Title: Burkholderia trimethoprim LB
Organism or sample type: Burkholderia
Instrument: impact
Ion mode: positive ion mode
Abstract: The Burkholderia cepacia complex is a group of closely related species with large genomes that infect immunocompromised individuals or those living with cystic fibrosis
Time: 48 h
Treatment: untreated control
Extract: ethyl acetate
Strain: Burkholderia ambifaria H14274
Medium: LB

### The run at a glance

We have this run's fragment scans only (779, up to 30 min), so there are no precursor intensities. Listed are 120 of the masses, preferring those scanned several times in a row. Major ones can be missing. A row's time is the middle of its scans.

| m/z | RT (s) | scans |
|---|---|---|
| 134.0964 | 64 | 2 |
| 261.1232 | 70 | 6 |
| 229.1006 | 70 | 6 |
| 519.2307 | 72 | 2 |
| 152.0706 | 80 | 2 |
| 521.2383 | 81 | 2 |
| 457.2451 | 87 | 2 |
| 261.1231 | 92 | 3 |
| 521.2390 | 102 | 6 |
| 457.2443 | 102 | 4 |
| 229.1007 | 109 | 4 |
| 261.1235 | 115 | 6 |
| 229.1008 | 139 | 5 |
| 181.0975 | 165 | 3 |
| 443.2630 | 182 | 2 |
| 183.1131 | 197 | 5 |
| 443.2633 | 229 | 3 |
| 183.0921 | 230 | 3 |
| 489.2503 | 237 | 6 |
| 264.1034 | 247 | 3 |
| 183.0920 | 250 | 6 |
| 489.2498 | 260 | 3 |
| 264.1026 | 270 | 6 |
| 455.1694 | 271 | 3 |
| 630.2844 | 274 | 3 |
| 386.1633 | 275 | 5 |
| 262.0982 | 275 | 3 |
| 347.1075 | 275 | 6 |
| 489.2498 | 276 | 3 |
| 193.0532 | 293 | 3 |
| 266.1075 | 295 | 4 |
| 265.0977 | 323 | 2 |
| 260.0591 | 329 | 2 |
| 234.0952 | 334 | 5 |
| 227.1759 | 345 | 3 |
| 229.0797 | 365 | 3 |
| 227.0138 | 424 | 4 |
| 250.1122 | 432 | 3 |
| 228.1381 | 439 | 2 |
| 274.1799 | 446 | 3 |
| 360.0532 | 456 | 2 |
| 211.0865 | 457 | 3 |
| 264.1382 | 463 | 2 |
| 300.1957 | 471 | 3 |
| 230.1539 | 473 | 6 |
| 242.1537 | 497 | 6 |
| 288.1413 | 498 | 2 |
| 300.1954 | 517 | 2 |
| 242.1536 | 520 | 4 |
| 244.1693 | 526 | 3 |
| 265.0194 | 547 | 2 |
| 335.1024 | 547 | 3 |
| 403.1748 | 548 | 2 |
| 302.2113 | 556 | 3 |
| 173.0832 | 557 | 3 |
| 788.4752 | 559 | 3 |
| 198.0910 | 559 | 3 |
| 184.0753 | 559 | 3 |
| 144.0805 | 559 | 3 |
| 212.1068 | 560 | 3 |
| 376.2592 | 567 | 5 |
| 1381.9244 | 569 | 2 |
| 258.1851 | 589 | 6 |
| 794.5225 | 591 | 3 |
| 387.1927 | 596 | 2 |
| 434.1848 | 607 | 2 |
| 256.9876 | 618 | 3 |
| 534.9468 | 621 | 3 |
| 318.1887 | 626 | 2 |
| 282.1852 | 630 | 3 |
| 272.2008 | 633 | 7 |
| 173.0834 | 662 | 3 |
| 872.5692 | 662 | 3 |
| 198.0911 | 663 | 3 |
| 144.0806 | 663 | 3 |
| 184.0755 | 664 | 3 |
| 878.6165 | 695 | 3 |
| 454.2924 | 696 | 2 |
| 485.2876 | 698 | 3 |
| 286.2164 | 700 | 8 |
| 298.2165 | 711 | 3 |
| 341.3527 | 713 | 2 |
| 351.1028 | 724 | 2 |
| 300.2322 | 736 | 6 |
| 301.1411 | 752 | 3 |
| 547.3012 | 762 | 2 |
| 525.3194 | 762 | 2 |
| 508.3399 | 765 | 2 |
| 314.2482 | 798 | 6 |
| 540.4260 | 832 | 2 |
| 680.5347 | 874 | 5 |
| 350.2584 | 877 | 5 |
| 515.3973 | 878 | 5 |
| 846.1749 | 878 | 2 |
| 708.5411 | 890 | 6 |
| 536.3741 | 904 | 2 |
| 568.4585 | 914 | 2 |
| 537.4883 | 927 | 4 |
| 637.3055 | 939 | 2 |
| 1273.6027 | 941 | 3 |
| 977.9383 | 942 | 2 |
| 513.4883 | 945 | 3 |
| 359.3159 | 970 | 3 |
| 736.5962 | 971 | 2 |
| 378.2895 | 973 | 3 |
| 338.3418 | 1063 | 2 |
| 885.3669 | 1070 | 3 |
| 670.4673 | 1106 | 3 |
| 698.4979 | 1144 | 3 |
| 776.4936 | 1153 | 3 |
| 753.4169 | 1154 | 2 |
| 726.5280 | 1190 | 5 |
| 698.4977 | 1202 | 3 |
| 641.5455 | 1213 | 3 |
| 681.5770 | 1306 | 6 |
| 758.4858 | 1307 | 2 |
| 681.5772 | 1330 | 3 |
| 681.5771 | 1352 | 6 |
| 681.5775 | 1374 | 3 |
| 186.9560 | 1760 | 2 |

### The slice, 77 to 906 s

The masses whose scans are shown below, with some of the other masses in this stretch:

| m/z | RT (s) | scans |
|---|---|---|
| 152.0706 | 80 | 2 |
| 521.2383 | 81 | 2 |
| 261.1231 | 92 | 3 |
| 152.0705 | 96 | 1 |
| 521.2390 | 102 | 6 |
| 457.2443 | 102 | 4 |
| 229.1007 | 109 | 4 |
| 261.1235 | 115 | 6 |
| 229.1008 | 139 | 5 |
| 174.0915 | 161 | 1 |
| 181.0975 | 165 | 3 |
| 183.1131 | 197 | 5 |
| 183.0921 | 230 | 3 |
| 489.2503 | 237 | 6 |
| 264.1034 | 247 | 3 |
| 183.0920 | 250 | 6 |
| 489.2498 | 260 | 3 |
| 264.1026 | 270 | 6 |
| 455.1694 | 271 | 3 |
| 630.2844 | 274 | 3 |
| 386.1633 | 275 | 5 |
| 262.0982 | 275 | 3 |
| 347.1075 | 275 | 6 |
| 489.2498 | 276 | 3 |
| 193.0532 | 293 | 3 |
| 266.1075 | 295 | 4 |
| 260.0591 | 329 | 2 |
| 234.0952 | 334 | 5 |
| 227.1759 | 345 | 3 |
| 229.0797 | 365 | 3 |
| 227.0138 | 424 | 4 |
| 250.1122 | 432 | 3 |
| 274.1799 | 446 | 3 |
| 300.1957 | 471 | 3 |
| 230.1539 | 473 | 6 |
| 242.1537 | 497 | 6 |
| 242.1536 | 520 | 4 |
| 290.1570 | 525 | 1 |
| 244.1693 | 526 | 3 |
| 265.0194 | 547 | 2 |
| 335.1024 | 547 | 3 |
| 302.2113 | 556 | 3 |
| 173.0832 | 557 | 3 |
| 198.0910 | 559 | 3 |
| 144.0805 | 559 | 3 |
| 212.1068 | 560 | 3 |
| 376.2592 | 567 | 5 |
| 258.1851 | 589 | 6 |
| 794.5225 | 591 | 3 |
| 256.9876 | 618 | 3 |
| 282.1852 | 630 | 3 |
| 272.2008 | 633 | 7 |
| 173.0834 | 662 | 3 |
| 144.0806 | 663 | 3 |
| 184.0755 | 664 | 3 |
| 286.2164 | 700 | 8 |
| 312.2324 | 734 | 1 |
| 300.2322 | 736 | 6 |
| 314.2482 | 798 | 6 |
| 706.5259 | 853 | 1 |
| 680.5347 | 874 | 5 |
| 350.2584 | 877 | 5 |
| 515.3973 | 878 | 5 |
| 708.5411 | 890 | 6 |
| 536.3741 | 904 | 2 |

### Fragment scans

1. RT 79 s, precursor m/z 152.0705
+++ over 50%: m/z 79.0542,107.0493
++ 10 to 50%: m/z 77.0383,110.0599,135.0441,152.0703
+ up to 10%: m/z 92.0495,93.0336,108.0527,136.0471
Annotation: Composition C8H10NO2+; not identified further. Estimated probability 1.00.

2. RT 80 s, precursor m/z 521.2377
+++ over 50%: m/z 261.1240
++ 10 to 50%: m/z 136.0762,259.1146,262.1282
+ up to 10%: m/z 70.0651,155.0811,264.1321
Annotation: Assigned ions: 261.1240 C14H17N2O3+, 155.0811 C7H11N2O2+, 136.0762 C8H10NO+, 70.0651 C4H8N+. Composition C28H33N4O6+; not identified further. Estimated probability 1.00.

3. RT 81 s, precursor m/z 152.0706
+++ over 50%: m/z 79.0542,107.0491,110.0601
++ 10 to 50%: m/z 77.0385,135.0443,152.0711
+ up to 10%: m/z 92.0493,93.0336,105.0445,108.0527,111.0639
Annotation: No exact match. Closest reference: N1-Methyl-2-pyridone-5-carboxamide, Cn1cc(C(=N)O)ccc1=O ([M+H]+ 153.0659), shifted by -0.9952 (+CH -N). Ion C8H10NO2+, neutral C8H9NO2. Treat the relationship as a lead only.

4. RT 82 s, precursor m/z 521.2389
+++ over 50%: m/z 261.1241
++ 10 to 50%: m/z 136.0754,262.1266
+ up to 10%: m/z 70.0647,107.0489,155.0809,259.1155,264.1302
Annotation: Fragments: 261.1241 C14H17N2O3+, 155.0809 C7H11N2O2+, 136.0754 C8H10NO+. Composition C28H33N4O6+; not identified further. Estimated probability 1.00.

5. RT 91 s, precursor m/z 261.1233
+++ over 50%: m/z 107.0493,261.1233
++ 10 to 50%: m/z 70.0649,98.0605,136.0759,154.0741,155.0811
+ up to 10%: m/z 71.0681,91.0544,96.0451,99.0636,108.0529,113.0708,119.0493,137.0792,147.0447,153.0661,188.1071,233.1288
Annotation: [M+H]+, C14H16N2O3, O=C1C(Cc2ccc(O)cc2)N=C(O)C2CCCN12, cyclo(tyrosyl-prolyl) [level 2]

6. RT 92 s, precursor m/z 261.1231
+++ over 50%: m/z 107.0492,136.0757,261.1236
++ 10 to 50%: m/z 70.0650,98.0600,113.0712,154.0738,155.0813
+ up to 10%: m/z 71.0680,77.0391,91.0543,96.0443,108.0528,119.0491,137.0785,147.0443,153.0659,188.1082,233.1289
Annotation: Fragment formulas: 136.0757 C8H10NO+, 107.0492 C7H7O+, 70.0650 C4H8N+. [M+H]+ of cyclo(tyrosyl-prolyl) (C14H16N2O3); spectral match. O=C1C(Cc2ccc(O)cc2)N=C(O)C2CCCN12

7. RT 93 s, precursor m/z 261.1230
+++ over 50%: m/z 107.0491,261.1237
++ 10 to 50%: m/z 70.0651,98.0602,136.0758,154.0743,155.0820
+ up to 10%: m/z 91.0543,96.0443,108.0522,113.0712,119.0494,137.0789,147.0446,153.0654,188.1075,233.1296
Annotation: Level 2: cyclo(tyrosyl-prolyl) | C14H16N2O3 | [M+H]+ | C12CCCN1C(=O)C(Cc1ccc(O)cc1)N=C2O

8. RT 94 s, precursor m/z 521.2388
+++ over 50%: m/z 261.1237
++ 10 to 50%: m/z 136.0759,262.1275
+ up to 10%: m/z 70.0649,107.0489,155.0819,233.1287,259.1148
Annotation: Assigned product ions: 261.1237 C14H17N2O3+, 136.0759 C8H10NO+, 107.0489 C7H7O+, 70.0649 C4H8N+. Composition C28H33N4O6+; not identified further. Estimated probability 1.00.

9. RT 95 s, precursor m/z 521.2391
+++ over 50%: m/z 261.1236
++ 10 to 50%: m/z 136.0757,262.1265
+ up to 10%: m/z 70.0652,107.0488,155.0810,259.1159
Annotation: Composition C28H33N4O6+; not identified further. Estimated probability 1.00.

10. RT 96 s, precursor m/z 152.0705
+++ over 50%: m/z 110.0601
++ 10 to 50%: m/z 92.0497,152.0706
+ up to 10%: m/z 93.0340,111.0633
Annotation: Fragment formulas: 110.0601 C6H8NO+, 92.0497 C6H6N+. Likely formula C8H9NO2 ([M+H]+, ion C8H10NO2+). Estimated probability 0.97.
Candidates for C8H9NO2 [M+H]+, with the chance of each: Acetaminophen, CC(=O)Nc1ccc(O)cc1 0.43; 2-Acetamidophenol, CC(=O)Nc1ccccc1O 0.18; other 0.39

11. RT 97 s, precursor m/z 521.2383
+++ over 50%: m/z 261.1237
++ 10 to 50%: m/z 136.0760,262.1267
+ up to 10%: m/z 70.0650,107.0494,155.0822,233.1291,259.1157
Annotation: Composition C28H33N4O6+; not identified further. Estimated probability 1.00.

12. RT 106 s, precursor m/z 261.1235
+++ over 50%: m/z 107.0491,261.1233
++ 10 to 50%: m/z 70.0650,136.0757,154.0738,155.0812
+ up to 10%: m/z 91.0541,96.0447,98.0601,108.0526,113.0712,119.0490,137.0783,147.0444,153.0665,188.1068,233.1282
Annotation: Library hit: cyclo(tyrosyl-prolyl); C14H16N2O3; [M+H]+; c1cc(CC2N=C(O)C3CCCN3C2=O)ccc1O.

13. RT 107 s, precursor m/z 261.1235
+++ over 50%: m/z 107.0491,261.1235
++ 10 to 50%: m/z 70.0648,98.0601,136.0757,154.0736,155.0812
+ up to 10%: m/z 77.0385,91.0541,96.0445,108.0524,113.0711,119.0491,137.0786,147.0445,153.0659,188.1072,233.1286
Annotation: Diagnostic: 136.0757 tyrosine immonium, 107.0491 hydroxybenzyl. Level 2: cyclo(tyrosyl-prolyl) | C14H16N2O3 | [M+H]+ | O=C1C(Cc2ccc(O)cc2)N=C(O)C2CCCN12

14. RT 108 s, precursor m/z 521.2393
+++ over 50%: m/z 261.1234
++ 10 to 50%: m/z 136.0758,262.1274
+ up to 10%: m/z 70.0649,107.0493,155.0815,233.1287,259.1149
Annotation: Composition C28H33N4O6+; not identified further. Estimated probability 1.00. Class: Carboxylic acids and derivatives.

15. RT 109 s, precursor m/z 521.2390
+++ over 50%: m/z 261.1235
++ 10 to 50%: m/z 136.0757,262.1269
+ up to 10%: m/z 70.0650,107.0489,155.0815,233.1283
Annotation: Fragments: 261.1235 C14H17N2O3+, 155.0815 C7H11N2O2+, 136.0757 C8H10NO+, 70.0650 C4H8N+. Composition C28H33N4O6+; not identified further. Estimated probability 1.00.

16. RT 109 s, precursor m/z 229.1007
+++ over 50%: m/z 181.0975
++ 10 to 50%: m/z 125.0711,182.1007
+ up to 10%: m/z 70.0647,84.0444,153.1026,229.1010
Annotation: Composition C10H17N2O2S+; not identified further. Estimated probability 1.00.

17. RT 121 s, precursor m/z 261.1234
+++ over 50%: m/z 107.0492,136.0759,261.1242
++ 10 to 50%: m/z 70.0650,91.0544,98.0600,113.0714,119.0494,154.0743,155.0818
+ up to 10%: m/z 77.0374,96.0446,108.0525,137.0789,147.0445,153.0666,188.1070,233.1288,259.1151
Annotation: [M+H]+ of cyclo(tyrosyl-prolyl) (C14H16N2O3); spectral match. O=C1C(Cc2ccc(O)cc2)N=C(O)C2CCCN12

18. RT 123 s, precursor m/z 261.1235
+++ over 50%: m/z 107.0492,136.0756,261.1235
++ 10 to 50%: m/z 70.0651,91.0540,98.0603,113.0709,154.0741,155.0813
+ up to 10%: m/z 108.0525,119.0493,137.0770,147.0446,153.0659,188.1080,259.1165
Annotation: Characteristic ions: 136.0756 tyrosine immonium, 107.0492 hydroxybenzyl, 70.0651 pyrrolinium (proline/pyrrolidine immonium). Neutral formula C14H16N2O3 ([M+H]+); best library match cyclo(tyrosyl-prolyl), SMILES O=C1C(Cc2ccc(O)cc2)N=C(O)C2CCCN12. A positional isomer or stereoisomer could give the same spectrum.

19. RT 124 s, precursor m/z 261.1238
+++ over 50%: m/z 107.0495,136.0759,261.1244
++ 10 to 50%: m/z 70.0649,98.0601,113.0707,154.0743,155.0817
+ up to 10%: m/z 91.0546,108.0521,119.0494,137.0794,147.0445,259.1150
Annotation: cyclo(tyrosyl-prolyl), C14H16N2O3, [M+H]+, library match (level 2). SMILES O=C1C(Cc2ccc(O)cc2)N=C(O)C2CCCN12

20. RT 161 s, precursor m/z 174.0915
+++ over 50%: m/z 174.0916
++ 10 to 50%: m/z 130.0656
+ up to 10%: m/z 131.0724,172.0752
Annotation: Composition C11H12NO+; not identified further. Estimated probability 0.97.

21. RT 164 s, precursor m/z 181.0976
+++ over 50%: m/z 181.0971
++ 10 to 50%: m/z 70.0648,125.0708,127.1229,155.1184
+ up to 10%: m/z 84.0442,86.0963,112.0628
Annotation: Assigned product ions: 125.0708 C6H9N2O+, 84.0442 C4H6NO+, 70.0648 C4H8N+. Composition C9H13N2O2+; not identified further. Estimated probability 0.99.

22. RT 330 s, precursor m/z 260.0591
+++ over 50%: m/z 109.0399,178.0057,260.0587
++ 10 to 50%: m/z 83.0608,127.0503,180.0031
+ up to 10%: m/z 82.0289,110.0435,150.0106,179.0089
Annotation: Likely formula C13H10ClN3O ([M+H]+, ion C13H11ClN3O+). Estimated probability 0.98.

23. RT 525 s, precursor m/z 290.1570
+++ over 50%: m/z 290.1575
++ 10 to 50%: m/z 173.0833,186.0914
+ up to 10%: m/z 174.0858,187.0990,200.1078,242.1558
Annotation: Likely formula C17H23NOS ([M+H]+, ion C17H24NOS+). Estimated probability 0.96.
Candidates for C17H23NOS [M+H]+, with the chance of each: CSCCCCCCc1cc(=O)c2ccccc2n1C (in silico) 0.16; CSCCCCCCc1[nH]c2ccccc2c(=O)c1C (in silico) 0.06; other 0.78

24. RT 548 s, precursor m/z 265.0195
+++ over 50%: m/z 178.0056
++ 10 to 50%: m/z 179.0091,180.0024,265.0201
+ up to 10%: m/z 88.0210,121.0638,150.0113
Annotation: Best formula C12H9ClN2OS as [M+H]+; not identified further.

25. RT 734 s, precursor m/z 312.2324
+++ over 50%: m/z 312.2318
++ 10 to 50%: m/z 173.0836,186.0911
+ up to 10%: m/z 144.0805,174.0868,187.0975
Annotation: Likely formula C21H29NO ([M+H]+, ion C21H30NO+). Estimated probability 0.98.
Candidates for C21H29NO [M+H]+, with the chance of each: CCCCCCC=CCCCc1cc(=O)c2ccccc2n1C (in silico) 0.15; CCCCCCCCC=CCc1[nH]c2ccccc2c(=O)c1C 0.10; other 0.75

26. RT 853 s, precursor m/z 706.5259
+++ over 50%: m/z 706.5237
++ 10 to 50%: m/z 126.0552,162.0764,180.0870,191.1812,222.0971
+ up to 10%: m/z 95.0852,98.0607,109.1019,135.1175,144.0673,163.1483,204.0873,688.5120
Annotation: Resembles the [M+H]+ spectrum of Bacteriohopanetetrol carbapseudopentose ether (CC(CCC(O)C(O)C(O)COC1C(N)C(O)C(O)C1(O)CO)C1CCC2(C)C1CCC1(C)C2CCC2C3(C)CCCC(C)(C)C3CCC21C, m/z 708.5409); the precursor differs by -H2. So [M+H]+ of C41H71NO8. Probably two fewer hydrogens (one more ring or double bond); the site is not known. Treat the relationship as a lead only.

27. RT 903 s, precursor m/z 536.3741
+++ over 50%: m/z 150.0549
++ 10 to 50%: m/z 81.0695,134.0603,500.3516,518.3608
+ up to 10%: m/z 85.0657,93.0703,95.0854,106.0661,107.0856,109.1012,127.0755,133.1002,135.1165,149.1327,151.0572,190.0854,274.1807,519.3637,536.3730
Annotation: Formula only (level 4): ion C34H50NO4+; adduct uncertain.

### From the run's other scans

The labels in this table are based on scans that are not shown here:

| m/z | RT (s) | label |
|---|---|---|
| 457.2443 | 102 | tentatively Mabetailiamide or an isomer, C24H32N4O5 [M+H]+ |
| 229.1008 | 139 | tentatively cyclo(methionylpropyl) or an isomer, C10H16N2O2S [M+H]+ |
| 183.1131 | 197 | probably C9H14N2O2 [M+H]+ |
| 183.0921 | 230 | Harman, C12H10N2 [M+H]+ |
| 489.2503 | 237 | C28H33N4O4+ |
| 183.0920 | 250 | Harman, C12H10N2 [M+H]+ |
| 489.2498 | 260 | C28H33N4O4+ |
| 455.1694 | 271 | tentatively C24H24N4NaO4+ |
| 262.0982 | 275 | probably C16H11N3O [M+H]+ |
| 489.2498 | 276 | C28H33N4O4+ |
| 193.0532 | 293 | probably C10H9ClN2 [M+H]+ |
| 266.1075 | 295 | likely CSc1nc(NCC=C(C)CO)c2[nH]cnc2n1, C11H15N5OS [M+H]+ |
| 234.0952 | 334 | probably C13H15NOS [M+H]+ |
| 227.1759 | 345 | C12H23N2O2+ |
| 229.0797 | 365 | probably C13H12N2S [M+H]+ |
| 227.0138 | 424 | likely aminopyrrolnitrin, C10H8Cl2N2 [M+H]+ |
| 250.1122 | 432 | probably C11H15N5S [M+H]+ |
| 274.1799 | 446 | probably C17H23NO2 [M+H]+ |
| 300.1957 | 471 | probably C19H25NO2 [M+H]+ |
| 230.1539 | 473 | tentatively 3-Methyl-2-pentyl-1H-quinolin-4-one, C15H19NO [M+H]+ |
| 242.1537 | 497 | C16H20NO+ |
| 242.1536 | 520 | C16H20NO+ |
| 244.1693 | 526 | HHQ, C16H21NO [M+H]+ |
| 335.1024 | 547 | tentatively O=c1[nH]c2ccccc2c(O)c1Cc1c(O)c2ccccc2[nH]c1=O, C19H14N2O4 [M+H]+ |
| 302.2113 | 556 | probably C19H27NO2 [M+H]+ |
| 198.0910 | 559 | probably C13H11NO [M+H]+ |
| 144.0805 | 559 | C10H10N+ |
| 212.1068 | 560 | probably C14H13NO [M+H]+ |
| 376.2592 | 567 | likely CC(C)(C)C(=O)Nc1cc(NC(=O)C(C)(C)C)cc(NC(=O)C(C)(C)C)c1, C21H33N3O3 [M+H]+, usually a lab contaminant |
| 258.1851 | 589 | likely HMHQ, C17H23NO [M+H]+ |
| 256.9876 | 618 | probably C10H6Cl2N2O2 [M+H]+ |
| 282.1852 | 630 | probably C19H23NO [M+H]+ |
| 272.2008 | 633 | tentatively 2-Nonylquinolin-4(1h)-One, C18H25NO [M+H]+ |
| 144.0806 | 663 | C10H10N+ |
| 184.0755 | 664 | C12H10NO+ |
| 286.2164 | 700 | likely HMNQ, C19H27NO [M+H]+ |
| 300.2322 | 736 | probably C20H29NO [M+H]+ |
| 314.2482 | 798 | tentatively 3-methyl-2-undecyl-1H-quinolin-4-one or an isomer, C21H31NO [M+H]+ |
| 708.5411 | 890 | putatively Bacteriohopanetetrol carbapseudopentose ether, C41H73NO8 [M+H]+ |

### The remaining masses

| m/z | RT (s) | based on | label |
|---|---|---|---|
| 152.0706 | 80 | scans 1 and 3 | probably C8H9NO2 [M+H]+ |
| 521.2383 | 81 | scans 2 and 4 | C28H33N4O6+ |
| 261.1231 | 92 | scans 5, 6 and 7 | putatively cyclo(tyrosyl-prolyl), C14H16N2O3 [M+H]+ |
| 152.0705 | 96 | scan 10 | probably C8H9NO2 [M+H]+ |
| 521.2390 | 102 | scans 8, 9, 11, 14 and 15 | C28H33N4O6+ |
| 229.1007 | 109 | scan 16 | C10H17N2O2S+ |
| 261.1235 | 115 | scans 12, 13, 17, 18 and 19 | putatively cyclo(tyrosyl-prolyl), C14H16N2O3 [M+H]+ |
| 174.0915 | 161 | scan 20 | C11H12NO+ |
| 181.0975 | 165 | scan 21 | C9H13N2O2+ |
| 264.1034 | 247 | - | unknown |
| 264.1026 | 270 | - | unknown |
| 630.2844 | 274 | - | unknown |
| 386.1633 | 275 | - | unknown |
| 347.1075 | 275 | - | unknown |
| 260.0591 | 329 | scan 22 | probably C13H10ClN3O [M+H]+ |
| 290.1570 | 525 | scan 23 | probably C17H23NOS [M+H]+ |
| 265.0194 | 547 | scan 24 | probably C12H9ClN2OS [M+H]+ |
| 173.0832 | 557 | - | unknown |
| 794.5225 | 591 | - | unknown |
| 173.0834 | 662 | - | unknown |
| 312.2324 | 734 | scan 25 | probably C21H29NO [M+H]+ |
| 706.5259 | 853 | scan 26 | probably C41H71NO8 [M+H]+ |
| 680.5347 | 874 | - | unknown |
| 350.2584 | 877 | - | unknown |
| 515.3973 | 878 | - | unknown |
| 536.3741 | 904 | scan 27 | C34H50NO4+ |